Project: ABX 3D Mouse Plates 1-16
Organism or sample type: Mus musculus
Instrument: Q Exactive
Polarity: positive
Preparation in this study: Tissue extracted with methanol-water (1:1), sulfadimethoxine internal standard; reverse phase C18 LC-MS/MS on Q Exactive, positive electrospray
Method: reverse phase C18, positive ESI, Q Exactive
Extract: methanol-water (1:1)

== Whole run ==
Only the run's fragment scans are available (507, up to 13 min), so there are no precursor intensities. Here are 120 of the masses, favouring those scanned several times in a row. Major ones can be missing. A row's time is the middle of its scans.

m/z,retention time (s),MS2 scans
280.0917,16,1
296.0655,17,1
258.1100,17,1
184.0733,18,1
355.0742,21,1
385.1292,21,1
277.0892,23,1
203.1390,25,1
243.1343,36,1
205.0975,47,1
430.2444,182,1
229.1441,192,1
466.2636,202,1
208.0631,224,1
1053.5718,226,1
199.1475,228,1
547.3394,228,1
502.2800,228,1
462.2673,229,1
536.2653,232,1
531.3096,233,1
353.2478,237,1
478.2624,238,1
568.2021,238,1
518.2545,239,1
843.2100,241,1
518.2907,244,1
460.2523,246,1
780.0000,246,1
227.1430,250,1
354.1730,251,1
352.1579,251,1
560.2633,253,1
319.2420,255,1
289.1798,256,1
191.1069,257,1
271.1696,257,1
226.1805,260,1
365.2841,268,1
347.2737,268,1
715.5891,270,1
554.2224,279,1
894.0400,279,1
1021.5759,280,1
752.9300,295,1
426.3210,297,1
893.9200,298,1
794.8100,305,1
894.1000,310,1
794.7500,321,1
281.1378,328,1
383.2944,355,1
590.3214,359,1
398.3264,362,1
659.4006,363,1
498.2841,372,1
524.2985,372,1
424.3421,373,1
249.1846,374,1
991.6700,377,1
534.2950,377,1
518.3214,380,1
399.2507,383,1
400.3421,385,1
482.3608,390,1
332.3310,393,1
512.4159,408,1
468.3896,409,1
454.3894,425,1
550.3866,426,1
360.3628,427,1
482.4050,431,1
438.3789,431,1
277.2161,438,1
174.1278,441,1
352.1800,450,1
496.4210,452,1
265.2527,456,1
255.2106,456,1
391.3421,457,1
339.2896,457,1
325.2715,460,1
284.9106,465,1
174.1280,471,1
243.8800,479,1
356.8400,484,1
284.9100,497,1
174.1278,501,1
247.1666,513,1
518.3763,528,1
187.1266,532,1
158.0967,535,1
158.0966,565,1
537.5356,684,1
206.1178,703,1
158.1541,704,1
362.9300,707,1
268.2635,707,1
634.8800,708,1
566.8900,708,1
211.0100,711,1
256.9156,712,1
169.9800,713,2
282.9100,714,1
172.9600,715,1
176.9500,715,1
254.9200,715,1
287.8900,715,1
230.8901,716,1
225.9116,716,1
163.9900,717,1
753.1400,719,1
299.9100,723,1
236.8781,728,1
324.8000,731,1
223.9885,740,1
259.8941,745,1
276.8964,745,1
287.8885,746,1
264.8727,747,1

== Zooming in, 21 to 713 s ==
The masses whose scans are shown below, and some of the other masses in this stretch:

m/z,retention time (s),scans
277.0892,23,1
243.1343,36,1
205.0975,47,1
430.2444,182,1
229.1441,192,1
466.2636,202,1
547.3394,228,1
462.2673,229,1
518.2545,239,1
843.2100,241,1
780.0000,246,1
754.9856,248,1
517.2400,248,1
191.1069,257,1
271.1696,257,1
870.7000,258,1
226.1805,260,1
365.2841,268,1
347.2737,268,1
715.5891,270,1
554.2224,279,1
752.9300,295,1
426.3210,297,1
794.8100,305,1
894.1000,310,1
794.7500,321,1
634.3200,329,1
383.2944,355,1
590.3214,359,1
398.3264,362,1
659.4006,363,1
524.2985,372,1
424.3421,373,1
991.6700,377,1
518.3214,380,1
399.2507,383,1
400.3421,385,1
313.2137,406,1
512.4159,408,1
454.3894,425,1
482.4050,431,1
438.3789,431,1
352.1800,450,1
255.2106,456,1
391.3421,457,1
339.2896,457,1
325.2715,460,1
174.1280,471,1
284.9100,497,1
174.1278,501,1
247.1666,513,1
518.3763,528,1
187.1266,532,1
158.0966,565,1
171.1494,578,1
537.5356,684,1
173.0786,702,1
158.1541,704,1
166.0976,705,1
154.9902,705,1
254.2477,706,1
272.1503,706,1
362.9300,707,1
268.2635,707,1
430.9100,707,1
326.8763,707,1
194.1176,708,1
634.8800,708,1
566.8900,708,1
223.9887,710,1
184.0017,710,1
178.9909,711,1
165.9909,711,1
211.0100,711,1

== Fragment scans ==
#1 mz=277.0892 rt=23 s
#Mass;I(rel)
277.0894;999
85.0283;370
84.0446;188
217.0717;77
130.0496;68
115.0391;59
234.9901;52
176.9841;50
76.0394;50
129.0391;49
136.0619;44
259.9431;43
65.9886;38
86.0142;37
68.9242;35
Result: Small ions: 130.0496 C5H8NO3+, 115.0391 C5H7O3+, 85.0283 C4H5O2+, 84.0446 C4H6NO+, 76.0394 C2H6NO2+. No confident formula. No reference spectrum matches.

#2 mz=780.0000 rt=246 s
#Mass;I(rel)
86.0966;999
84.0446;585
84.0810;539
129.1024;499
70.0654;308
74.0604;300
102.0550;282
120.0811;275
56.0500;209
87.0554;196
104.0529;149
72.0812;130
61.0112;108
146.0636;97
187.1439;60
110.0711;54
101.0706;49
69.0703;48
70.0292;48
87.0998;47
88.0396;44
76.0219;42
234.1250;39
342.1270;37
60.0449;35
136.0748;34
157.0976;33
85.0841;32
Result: Small ions: 129.1024 C6H13N2O+, 120.0811 C8H10N+, 110.0711 C5H8N3+, 102.0550 C4H8NO2+, 87.0554 C3H7N2O+, 86.0966 C5H12N+, 84.0810 C5H10N+, 84.0446 C4H6NO+, 74.0604 C3H8NO+, 72.0812 C4H10N+, 70.0654 C4H8N+, 56.0500 C3H6N+. No confident formula. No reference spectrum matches.

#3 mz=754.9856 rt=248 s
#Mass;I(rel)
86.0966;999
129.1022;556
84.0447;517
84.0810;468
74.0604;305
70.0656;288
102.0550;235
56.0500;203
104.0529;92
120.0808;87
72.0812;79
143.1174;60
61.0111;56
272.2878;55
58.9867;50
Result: Small ions: 129.1022 C6H13N2O+, 120.0808 C8H10N+, 102.0550 C4H8NO2+, 86.0966 C5H12N+, 84.0810 C5H10N+, 84.0447 C4H6NO+, 74.0604 C3H8NO+, 72.0812 C4H10N+, 70.0656 C4H8N+, 56.0500 C3H6N+. No confident formula. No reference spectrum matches.

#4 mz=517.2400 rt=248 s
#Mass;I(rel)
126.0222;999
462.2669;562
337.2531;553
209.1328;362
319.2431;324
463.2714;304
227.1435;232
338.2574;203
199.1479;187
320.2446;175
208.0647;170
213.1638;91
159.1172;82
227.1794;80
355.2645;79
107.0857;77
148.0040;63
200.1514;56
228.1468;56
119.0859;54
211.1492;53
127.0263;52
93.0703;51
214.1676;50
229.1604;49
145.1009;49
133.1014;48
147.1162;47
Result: Ion formula probably C26H38NaO9+.

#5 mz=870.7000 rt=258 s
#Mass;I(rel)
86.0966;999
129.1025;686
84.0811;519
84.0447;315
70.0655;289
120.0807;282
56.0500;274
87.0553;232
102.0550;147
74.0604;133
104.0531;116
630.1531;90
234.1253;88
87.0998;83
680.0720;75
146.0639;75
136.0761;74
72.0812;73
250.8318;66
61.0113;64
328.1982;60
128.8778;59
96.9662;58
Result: Small ions: 136.0761 C8H10NO+, 129.1025 C6H13N2O+, 120.0807 C8H10N+, 102.0550 C4H8NO2+, 87.0553 C3H7N2O+, 86.0966 C5H12N+, 84.0811 C5H10N+, 84.0447 C4H6NO+, 74.0604 C3H8NO+, 72.0812 C4H10N+, 70.0655 C4H8N+, 56.0500 C3H6N+. No confident formula. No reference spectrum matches.

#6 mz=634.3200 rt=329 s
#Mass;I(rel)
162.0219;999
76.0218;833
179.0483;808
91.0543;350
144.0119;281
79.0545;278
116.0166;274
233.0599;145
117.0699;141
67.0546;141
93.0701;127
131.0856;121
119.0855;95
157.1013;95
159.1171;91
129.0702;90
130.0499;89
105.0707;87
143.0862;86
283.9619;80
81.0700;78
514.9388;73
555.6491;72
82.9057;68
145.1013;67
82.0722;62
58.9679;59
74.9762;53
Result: Small ions: 159.1171 C12H15+, 157.1013 C12H13+, 145.1013 C11H13+, 143.0862 C11H11+, 131.0856 C10H11+, 130.0499 C5H8NO3+, 129.0702 C10H9+, 119.0855 C9H11+, 117.0699 C9H9+, 93.0701 C7H9+, 91.0543 C7H7+, 81.0700 C6H9+, 79.0545 C6H7+, 67.0546 C5H7+. No confident formula. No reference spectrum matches.

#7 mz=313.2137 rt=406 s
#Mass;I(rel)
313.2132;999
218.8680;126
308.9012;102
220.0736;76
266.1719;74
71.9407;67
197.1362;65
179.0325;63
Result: Ion formula C19H30NaO2+; adduct and structure open. This ion alone may not settle the call.

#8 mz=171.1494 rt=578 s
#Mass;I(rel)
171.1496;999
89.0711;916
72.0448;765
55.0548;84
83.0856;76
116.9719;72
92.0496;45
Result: Ion C9H19N2O+, likely [M+H]+ of C9H18N2O; structure open. (p = 0.90).
Annotated peaks:
171.1496 precursor
92.0496 C6H6N+
89.0711 C3H9N2O+ loss of C6H10
83.0856 C6H11+ loss of C3H8N2O
72.0448 C3H6NO+ loss of C6H13N
55.0548 C4H7+ loss of C5H12N2O
Chance of each structure for C9H18N2O [M+H]+:
3-Cyclohexyl-1,1-dimethylurea, CN(C)C(=O)NC1CCCCC1 (0.28)
not listed (0.72)

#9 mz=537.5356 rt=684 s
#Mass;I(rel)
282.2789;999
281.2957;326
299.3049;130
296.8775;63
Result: [M+H]+ of C34H68N2O2; a weak lead is N-[2-(hexadecanoylamino)ethyl]hexadecanamide, CCCCCCCCCCCCCCCC(=O)NCCNC(=O)CCCCCCCCCCCCCCC or something close to it. (p = 0.56).
Annotated peaks:
299.3049 C18H39N2O+
282.2789 C18H36NO+
281.2957 C18H37N2+

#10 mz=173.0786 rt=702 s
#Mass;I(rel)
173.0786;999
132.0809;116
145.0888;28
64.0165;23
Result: Likely inorganic or metal-containing ion. This scan alone may not settle the call. (p = 0.76)

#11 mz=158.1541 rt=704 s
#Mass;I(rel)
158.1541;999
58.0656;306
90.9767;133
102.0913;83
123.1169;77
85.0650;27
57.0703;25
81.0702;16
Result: Likely 2,2,6,6-Tetramethyl-4-piperidinol, CC1(C)CC(O)CC(C)(C)N1 (C9H19NO, [M+H]+). (p = 0.75).
Annotated peaks:
158.1541 precursor
123.1169 C9H15+ loss of H2O + NH3
102.0913 C5H12NO+ loss of C4H8
85.0650 C5H9O+ loss of C4H11N
81.0702 C6H9+
58.0656 C3H8N+ loss of C6H12O
57.0703 C4H9+ loss of C5H11NO
Chance of each structure for C9H19NO [M+H]+:
2,2,6,6-Tetramethyl-4-piperidinol, CC1(C)CC(O)CC(C)(C)N1 (0.75)
not listed (0.25)

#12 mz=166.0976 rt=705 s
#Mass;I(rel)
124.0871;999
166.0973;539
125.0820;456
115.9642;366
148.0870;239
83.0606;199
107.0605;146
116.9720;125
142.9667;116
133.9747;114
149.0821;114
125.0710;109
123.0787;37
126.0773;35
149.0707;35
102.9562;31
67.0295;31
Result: Ion C8H12N3O+, likely [M+H]+ of C8H11N3O; structure open. (p = 0.77).
Annotated peaks:
166.0973 precursor
148.0870 C8H10N3+ loss of H2O
125.0710 C6H9N2O+ loss of C2H3N
124.0871 C6H10N3+ loss of C2H2O
107.0605 C6H7N2+ loss of C2H5NO
83.0606 C4H7N2+ loss of C4H5NO
Chance of each structure for C8H11N3O [M+H]+:
1-(4,6-dimethyl-1,3,5-triazin-2-yl)propan-2-one, CC(=O)Cc1nc(C)nc(C)n1 (0.09)
N-(4,6-dimethylpyrimidin-2-yl)acetamide, CC(=O)Nc1nc(C)cc(C)n1 (0.05)
not listed (0.86)

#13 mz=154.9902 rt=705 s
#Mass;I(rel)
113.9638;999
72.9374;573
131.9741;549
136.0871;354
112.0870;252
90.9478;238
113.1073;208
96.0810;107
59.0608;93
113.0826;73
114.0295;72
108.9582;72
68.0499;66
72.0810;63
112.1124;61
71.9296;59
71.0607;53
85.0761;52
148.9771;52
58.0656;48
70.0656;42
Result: Likely inorganic or metal-containing ion. (p = 0.80)

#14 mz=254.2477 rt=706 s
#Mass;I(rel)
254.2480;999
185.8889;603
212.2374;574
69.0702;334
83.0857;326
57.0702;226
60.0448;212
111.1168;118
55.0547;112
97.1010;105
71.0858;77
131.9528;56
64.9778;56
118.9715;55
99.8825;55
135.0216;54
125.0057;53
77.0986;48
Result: Ion formula C16H32NO+; adduct and structure open. (p = 1.00).
Annotated peaks:
254.2480 precursor
212.2374 C14H30N+ loss of C2H2O
111.1168 C8H15+ loss of C8H17NO
97.1010 C7H13+ loss of C9H19NO
83.0857 C6H11+ loss of C10H21NO
71.0858 C5H11+ loss of C11H21NO
69.0702 C5H9+ loss of C11H23NO
60.0448 C2H6NO+ loss of C14H26
57.0702 C4H9+ loss of C12H23NO
55.0547 C4H7+ loss of C12H25NO
Chance of each structure:
N-[(Z)-tetradec-9-enyl]acetamide, CCCCC=CCCCCCCCCNC(C)=O as [M+H]+ (0.18)
N-(3-hydroxytetradecan-2-yl)acetamide, CCCCCCCCCCCC(O)C(C)NC(C)=O as [M+H-H2O]+ (0.11)
not listed (0.71)

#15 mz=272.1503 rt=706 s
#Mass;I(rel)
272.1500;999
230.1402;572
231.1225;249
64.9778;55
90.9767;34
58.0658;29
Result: Ion formula probably C14H18N5O+. This scan alone may not settle the call. (p = 0.71).
Annotated peaks:
272.1500 precursor
230.1402 C12H16N5+ loss of C2H2O
58.0658 C3H8N+

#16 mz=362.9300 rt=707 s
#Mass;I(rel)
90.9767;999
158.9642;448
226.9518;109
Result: Likely salt cluster ion. (p = 0.97)

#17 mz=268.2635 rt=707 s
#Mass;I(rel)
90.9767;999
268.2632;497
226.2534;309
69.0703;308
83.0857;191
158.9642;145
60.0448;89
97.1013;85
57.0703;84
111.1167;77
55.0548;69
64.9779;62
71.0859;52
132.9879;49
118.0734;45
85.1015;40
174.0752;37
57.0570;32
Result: Ion formula probably C17H34NO+.

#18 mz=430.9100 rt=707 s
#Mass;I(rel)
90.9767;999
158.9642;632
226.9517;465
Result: Likely salt cluster ion. (p = 0.80)

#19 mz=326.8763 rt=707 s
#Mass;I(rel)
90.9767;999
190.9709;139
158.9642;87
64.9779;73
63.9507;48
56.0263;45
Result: Likely salt cluster ion: C2H4O4Cl2F3Na3K+. (p = 0.97)

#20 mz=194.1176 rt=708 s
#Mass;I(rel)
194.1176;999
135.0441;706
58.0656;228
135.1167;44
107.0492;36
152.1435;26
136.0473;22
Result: Tentatively (4-carboxyphenyl)methyl-trimethylazanium, C[N+](C)(C)Cc1ccc(C(=O)O)cc1 (C11H16NO2, [M]+). (p = 0.58).
Annotated peaks:
194.1176 precursor
135.1167 C10H15+ loss of CHNO2
135.0441 C8H7O2+ loss of C3H9N
107.0492 C7H7O+ loss of C4H9NO
58.0656 C3H8N+ loss of C8H8O2
Chance of each structure for C11H16NO2 [M]+:
(4-carboxyphenyl)methyl-trimethylazanium, C[N+](C)(C)Cc1ccc(C(=O)O)cc1 (0.58)
(3-carboxyphenyl)methyl-trimethylazanium, C[N+](C)(C)Cc1cccc(C(=O)O)c1 (0.06)
not listed (0.36)

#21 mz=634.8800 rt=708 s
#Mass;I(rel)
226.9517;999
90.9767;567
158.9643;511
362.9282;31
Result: Likely salt cluster ion. (p = 0.80)

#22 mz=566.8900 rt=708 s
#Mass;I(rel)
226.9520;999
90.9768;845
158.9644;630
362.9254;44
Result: Likely salt cluster ion. (p = 0.80)

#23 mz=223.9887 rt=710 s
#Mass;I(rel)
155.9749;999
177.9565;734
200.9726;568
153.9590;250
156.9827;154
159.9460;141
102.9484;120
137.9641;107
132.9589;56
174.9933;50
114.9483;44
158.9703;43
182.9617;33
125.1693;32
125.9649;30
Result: Likely inorganic or metal-containing ion. (p = 0.80)

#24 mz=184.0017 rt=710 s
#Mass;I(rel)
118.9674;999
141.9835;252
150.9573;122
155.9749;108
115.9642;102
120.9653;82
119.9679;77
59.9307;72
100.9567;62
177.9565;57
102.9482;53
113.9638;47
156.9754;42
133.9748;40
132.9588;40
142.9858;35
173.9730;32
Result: Likely inorganic or metal-containing ion. (p = 0.80)

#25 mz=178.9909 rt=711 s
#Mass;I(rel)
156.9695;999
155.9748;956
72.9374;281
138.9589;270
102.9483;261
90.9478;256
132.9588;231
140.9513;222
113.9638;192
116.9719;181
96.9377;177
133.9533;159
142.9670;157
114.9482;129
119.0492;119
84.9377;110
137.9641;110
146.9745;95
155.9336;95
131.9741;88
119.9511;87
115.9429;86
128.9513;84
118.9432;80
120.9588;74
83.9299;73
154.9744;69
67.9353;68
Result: Likely inorganic or metal-containing ion. (p = 0.80)

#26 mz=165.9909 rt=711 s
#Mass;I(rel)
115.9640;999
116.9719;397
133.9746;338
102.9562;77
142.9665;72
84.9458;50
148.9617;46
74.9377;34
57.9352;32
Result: Likely inorganic or metal-containing ion. (p = 0.80)

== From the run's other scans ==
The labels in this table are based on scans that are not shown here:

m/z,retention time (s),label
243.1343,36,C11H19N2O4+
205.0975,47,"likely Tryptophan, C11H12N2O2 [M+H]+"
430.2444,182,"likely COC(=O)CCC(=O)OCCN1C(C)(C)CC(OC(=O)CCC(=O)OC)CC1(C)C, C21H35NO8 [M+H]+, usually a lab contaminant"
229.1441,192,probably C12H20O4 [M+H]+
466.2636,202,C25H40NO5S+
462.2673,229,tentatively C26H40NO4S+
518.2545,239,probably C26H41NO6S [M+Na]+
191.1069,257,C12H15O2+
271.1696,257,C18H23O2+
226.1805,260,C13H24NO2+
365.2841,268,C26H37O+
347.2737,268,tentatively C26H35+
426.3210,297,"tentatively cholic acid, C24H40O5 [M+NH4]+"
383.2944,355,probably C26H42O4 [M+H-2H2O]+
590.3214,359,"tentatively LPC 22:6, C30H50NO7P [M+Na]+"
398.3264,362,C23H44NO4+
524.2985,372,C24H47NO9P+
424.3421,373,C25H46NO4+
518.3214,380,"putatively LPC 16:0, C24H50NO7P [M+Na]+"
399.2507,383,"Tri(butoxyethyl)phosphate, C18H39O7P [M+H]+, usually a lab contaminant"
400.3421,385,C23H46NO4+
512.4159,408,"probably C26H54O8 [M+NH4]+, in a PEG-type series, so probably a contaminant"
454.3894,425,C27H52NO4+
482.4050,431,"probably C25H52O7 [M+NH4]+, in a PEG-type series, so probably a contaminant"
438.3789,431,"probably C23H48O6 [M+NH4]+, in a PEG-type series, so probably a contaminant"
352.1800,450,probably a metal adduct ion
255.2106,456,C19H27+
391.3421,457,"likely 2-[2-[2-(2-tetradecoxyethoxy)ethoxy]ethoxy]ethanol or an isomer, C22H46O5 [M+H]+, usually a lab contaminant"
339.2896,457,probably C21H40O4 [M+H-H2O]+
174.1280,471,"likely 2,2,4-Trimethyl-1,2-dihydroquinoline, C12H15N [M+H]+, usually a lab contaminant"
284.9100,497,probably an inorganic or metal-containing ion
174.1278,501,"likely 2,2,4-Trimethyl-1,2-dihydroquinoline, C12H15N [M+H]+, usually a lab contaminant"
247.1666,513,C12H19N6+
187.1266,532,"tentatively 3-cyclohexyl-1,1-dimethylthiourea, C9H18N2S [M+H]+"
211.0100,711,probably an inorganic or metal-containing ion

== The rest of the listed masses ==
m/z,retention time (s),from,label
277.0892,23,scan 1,unassigned
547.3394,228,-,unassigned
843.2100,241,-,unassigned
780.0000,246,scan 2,unassigned
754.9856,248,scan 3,unassigned
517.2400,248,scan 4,tentatively C26H38NaO9+
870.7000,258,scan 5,unassigned
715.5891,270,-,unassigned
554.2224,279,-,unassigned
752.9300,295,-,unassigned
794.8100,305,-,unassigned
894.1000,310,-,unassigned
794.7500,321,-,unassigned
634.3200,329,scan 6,unassigned
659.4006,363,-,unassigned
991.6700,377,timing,probably [2M+H]+ of the molecule that gives 518.3214 (putatively LPC 16:0)
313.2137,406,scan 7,probably C19H30NaO2+
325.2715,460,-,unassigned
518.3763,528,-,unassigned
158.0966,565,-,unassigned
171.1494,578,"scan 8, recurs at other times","probably C9H18N2O [M+H]+ (perhaps background, or a peak's tail)"
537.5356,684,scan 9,"tentatively N-[2-(hexadecanoylamino)ethyl]hexadecanamide or an isomer, C34H68N2O2 [M+H]+, usually a lab contaminant"
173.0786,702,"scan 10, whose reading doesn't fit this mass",unassigned
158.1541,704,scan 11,"likely 2,2,6,6-Tetramethyl-4-piperidinol, C9H19NO [M+H]+, usually a lab contaminant"
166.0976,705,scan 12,probably C8H11N3O [M+H]+
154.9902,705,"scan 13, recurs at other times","probably an inorganic or metal-containing ion (perhaps background, or a peak's tail)"
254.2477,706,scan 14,C16H32NO+
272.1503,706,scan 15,tentatively C14H18N5O+
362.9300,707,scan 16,probably a salt cluster ion
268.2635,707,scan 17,tentatively C17H34NO+
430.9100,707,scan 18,probably a salt cluster ion
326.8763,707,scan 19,probably a salt cluster ion
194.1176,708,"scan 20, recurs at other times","tentatively (4-carboxyphenyl)methyl-trimethylazanium, C11H16NO2 [M]+, usually a lab contaminant (perhaps background, or a peak's tail)"
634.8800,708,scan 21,probably a salt cluster ion
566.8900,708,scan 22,probably a salt cluster ion
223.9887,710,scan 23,probably an inorganic or metal-containing ion
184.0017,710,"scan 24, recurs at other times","probably an inorganic or metal-containing ion (perhaps background, or a peak's tail)"
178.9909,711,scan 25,probably an inorganic or metal-containing ion
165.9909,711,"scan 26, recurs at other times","probably an inorganic or metal-containing ion (perhaps background, or a peak's tail)"

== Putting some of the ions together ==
- At 380 s, 2 masses probably come from one molecule, putatively LPC 16:0 (C24H50NO7P): 518.3214 [M+Na]+ and 991.6700 [2M+H]+.